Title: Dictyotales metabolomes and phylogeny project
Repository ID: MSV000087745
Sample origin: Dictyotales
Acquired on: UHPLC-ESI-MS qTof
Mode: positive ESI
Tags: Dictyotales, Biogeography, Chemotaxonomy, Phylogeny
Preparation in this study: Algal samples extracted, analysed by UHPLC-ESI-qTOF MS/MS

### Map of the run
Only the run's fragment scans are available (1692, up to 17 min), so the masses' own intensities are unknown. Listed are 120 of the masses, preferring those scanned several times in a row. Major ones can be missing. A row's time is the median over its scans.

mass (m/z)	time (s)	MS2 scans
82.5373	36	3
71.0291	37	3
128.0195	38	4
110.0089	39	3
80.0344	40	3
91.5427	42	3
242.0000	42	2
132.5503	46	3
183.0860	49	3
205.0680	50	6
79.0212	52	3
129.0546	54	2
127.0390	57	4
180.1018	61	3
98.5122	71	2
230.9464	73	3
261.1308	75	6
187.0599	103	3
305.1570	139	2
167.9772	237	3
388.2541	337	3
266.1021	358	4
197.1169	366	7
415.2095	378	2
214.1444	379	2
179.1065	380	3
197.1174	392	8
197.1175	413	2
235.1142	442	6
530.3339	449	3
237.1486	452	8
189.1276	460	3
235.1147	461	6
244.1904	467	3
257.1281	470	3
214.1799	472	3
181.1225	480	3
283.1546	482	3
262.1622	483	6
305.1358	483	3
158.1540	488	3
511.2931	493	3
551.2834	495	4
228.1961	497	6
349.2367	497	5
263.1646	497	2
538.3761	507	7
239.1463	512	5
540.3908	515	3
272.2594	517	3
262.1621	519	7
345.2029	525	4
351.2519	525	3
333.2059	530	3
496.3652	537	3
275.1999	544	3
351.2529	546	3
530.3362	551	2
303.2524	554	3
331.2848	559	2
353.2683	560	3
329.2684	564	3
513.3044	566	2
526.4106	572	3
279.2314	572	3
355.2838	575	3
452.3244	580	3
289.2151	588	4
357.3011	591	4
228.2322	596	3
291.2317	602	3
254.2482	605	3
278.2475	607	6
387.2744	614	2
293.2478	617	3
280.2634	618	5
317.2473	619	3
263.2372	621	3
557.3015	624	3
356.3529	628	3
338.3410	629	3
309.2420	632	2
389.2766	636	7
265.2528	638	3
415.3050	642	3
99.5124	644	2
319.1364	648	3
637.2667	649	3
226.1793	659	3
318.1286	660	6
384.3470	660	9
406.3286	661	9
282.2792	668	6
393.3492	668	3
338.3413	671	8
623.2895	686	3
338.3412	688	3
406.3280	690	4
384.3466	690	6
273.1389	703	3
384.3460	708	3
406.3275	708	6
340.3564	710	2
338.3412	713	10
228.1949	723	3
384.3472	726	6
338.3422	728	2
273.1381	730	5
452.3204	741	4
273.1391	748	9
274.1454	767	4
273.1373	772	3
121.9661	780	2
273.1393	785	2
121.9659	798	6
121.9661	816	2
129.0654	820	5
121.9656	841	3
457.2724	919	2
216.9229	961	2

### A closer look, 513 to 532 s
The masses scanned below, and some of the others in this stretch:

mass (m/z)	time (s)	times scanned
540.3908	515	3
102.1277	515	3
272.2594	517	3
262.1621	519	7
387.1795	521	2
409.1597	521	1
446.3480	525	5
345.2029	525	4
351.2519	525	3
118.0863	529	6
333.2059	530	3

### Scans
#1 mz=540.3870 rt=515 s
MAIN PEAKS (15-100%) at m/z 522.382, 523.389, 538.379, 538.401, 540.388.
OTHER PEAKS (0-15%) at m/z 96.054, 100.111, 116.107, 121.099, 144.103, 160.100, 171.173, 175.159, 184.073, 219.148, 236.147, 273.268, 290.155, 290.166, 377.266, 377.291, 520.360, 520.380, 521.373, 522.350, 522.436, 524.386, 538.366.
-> Neutral losses: HF to 520.380. Fragments with one fitting formula: 144.103 C7H14NO2+, 100.111 C6H14N+. Tentative formulas, best first: C30H54NO7+, score 0.17. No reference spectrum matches.

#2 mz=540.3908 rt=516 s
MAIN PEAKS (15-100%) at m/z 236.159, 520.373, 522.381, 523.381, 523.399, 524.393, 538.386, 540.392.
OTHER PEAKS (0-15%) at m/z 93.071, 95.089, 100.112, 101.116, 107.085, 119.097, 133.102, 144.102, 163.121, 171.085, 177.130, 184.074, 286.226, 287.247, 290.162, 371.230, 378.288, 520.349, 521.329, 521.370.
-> Neutral losses: H2O to 522.381. Fragments with one fitting formula: 144.102 C7H14NO2+, 107.085 C8H11+, 100.112 C6H14N+, 93.071 C7H9+. No formula scored well. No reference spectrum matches.

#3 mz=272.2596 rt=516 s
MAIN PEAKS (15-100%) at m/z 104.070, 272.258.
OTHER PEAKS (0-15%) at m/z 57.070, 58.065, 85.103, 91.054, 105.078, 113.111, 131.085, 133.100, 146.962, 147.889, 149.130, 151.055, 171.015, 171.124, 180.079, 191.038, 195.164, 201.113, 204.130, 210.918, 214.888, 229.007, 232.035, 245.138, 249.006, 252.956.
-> Likely formula C16H33NO2 ([M+H]+, ion C16H34NO2+). A better scan would help confirm this. Estimated probability 0.83.
Assigned peaks:
  272.258 = precursor
  104.070 = C4H10NO2+
  91.054 = C7H7+
  58.065 = C3H8N+
  57.070 = C4H9+
Possible structures (probability):
  2-(Dodecyldimethylammonio)acetate, CCCCCCCCCCCC[N+](C)(C)CC(=O)[O-] as [M+H]+ (0.42)
  Myristoyl Ethanolamide, CCCCCCCCCCCCCC(=O)NCCO as [M+H]+ (0.04)
  Dodecyl methacrylate, C=C(C)C(=O)OCCCCCCCCCCCC as [M+NH4]+ (0.04)
  none of these (0.50)

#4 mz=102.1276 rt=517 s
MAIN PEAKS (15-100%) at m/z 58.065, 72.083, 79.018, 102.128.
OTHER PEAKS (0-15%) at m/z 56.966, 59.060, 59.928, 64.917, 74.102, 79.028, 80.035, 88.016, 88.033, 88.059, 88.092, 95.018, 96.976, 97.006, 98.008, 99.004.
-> Likely formula C6H15N ([M+H]+, ion C6H16N+).

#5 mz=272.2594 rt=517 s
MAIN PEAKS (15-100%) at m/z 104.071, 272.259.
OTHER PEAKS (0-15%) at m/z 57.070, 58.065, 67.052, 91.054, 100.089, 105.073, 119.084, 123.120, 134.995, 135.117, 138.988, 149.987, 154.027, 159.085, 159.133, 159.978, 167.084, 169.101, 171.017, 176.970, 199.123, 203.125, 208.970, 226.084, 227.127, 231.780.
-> Likely formula C16H33NO2 ([M+H]+, ion C16H34NO2+). A better scan would help confirm this. Estimated probability 0.71.
Assigned peaks:
  272.259 = precursor
  135.117 = C10H15+
  104.071 = C4H10NO2+
  91.054 = C7H7+
  58.065 = C3H8N+
  57.070 = C4H9+
Possible structures (probability):
  2-(Dodecyldimethylammonio)acetate, CCCCCCCCCCCC[N+](C)(C)CC(=O)[O-] as [M+H]+ (0.22)
  Dodecyl methacrylate, C=C(C)C(=O)OCCCCCCCCCCCC as [M+NH4]+ (0.03)
  dodecyl 2-(dimethylamino)acetate, CCCCCCCCCCCCOC(=O)CN(C)C as [M+H]+ (0.03)
  none of these (0.72)

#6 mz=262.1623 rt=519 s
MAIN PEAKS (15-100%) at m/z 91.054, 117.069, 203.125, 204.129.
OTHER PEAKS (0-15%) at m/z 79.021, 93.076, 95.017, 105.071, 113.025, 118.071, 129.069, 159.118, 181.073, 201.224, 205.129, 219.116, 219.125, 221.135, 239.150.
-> Fragments with one fitting formula: 159.118 C12H15+, 129.069 C10H9+, 117.069 C9H9+, 91.054 C7H7+. Commonly read as 91.054 (benzyl or tropylium), though other structures fit. No formula scored well. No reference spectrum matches.

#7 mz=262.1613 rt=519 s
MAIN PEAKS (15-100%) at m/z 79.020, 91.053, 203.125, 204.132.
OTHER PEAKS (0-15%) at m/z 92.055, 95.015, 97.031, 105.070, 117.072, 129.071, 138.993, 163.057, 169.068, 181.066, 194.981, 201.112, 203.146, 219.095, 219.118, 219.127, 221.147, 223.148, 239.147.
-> Fragments with one fitting formula: 129.071 C10H9+, 105.070 C8H9+, 91.053 C7H7+. Commonly read as 91.053 (benzyl or tropylium), though other structures fit. No formula scored well. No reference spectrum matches.

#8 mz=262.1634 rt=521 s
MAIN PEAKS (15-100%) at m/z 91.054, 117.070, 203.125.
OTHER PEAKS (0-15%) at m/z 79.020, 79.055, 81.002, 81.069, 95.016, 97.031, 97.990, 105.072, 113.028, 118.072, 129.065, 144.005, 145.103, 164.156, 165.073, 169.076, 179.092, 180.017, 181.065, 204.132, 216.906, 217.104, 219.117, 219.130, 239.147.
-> Fragments with one fitting formula: 117.070 C9H9+, 91.054 C7H7+. Commonly read as 91.054 (benzyl or tropylium), though other structures fit. No formula scored well. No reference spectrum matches.

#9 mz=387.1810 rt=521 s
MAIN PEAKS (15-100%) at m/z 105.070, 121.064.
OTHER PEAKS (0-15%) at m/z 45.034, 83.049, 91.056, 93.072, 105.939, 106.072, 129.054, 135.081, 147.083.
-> Tentative composition C22H27O6+. A better scan would help confirm this. Estimated probability 0.73.
Assigned peaks:
  135.081 = C9H11O+
  129.054 = C6H9O3+
  121.064 = C8H9O+
  105.070 = C8H9+
  45.034 = C2H5O+
Possible structures for C22H26O6 [M+H]+ (probability):
  Cc1ccc(C2OC3COC(c4ccc(C)cc4)OC3C(C(O)CO)O2)cc1 (0.27)
  Cc1cccc(C2OC3COC(c4cccc(C)c4)OC3C(C(O)CO)O2)c1 (0.05)
  none of these (0.68)

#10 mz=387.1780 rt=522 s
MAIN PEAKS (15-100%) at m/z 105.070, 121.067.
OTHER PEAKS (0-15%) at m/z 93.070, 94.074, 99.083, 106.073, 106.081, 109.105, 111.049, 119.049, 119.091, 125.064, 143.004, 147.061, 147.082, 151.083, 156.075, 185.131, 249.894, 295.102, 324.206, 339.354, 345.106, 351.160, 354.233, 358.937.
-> Likely formula C22H26O6 ([M+H]+, ion C22H27O6+). Estimated probability 0.75.
Assigned peaks:
  351.160 = C22H23O4+ (loss of 2 H2O)
  105.070 = C8H9+
  93.070 = C7H9+
Possible structures for C22H26O6 [M+H]+ (probability):
  Cc1ccc(C2OC3COC(c4ccc(C)cc4)OC3C(C(O)CO)O2)cc1 (0.43)
  Cc1cccc(C2OC3COC(c4cccc(C)c4)OC3C(C(O)CO)O2)c1 (0.07)
  Cc1ccc(C2OC3COC(c4ccccc4C)OC3C(C(O)CO)O2)cc1 (0.03)
  none of these (0.47)

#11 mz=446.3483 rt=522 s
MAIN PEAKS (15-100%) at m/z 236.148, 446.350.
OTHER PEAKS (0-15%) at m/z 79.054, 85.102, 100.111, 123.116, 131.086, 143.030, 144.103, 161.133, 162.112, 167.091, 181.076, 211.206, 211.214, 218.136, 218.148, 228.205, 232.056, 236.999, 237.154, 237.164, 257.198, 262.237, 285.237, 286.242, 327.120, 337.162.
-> Tentative composition C24H48NO6+. A better scan would help confirm this. Estimated probability 0.82.
Assigned peaks:
  446.350 = precursor
  262.237 = C14H32NO3+
  237.164 = C18H21+
  236.148 = C10H22NO5+
  211.206 = C14H27O+
  167.091 = C6H15O5+
  162.112 = C7H16NO3+
  161.133 = C12H17+
  131.086 = C10H11+
  100.111 = C6H14N+
  85.102 = C6H13+
  79.054 = C6H7+
Possible structures for C24H44O6 [M+NH4]+ (probability):
  Stearolac, CCCCCCCCCCCCCCCCCC(=O)OC(C)C(=O)OC(C)C(=O)O (0.14)
  Sorbitan monooleate, CCCCCCCCC=CCCCCCCCC(=O)OCC(O)C1OCC(O)C1O (0.04)
  none of these (0.82)

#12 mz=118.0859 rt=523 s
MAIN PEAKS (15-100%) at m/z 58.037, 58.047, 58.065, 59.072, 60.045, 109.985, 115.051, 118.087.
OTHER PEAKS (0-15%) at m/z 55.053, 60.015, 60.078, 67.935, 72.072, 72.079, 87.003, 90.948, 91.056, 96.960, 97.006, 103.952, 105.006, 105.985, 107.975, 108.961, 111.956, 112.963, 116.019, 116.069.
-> The ion is C5H12NO2+.

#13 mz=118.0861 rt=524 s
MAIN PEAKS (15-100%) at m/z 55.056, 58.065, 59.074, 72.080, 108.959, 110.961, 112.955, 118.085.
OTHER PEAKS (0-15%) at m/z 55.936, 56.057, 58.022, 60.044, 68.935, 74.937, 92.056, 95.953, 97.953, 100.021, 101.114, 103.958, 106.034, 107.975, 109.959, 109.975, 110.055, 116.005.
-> The ion is C5H12NO2+.

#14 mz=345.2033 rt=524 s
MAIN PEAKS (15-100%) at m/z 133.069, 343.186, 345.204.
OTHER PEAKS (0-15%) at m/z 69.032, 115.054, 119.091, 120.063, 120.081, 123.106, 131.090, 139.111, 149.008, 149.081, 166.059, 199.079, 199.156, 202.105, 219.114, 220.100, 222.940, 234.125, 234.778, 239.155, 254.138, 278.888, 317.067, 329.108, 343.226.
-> Fragments with one fitting formula: 120.081 C8H10N+, 115.054 C9H7+. Commonly read as 120.081 (phenylalanine immonium), though other structures fit. No formula scored well. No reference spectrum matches.

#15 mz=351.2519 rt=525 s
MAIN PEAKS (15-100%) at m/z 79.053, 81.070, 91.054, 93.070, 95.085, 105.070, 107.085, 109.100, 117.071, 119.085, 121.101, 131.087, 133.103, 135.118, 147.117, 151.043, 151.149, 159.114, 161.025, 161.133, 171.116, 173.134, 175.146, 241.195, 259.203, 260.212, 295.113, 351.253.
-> A weak lead: MG 18:4, C21H34O4, [M+H]+. Estimated probability 0.67.
Assigned peaks:
  351.253 = precursor
  241.195 = C18H25+
  171.116 = C13H15+
  161.133 = C12H17+
  151.149 = C11H19+
  147.117 = C11H15+
  135.118 = C10H15+
  121.101 = C9H13+
  119.085 = C9H11+
  107.085 = C8H11+
  105.070 = C8H9+
  95.085 = C7H11+
  93.070 = C7H9+
  91.054 = C7H7+
  81.070 = C6H9+
  79.053 = C6H7+

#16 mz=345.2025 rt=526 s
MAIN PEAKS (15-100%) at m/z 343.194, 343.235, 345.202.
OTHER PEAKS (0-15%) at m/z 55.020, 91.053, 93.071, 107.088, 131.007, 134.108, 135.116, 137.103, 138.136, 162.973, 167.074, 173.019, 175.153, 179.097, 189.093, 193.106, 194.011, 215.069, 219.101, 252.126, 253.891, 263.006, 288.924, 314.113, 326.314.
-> The ion is C19H30NaO4+. This ion alone may not settle the call.

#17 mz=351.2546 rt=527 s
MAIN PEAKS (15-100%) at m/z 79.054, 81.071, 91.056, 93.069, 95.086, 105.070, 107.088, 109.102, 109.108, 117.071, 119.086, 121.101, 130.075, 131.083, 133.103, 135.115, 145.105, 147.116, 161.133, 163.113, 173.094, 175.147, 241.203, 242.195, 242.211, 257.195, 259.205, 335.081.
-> The ion is C21H35O4+. A better scan would help confirm this.

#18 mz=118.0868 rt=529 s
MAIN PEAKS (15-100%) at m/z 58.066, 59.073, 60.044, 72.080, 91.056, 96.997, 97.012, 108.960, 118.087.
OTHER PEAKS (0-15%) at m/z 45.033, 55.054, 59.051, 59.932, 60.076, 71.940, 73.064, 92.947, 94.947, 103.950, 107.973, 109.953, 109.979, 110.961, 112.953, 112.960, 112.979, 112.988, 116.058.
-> The ion is C5H12NO2+. A better scan would help confirm this. Estimated probability 0.97.
Assigned peaks:
  118.087 = precursor
  73.064 = C4H9O+ (loss of CH3NO)
  72.080 = C4H10N+ (loss of CH2O2)
  60.044 = C2H6NO+ (loss of C3H6O)
  58.066 = C3H8N+ (loss of C2H4O2)
  55.054 = C4H7+ (loss of CH5NO2)
  45.033 = C2H5O+ (loss of C3H7NO)

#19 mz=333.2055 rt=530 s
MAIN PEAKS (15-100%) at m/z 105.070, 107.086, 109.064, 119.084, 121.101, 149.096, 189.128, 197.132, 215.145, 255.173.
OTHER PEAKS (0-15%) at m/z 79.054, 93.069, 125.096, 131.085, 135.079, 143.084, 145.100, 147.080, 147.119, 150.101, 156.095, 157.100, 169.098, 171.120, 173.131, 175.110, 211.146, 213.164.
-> The ion is C20H29O4+. Estimated probability 1.00.
Assigned peaks:
  255.173 = C18H23O+ (loss of C2H6O3)
  213.164 = C16H21+
  197.132 = C15H17+
  189.128 = C13H17O+
  149.096 = C10H13O+
  147.080 = C10H11O+
  131.085 = C10H11+
  125.096 = C8H13O+
  121.101 = C9H13+
  109.064 = C7H9O+
  107.086 = C8H11+
  105.070 = C8H9+
  93.069 = C7H9+
  79.054 = C6H7+

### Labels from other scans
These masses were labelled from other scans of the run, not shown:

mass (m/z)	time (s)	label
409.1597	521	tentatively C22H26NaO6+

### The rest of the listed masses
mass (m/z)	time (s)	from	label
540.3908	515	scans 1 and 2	unknown
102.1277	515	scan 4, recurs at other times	probably C6H15N [M+H]+ (perhaps background, or a peak's tail)
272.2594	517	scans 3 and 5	probably C16H33NO2 [M+H]+
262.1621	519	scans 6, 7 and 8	unknown
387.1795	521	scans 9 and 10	probably C22H26O6 [M+H]+
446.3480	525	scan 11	tentatively C24H48NO6+
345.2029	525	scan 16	probably C19H30NaO4+
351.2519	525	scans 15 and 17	tentatively MG 18:4, C21H34O4 [M+H]+
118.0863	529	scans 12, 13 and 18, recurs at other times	probably C5H12NO2+ (perhaps background, or a peak's tail)
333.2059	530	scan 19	C20H29O4+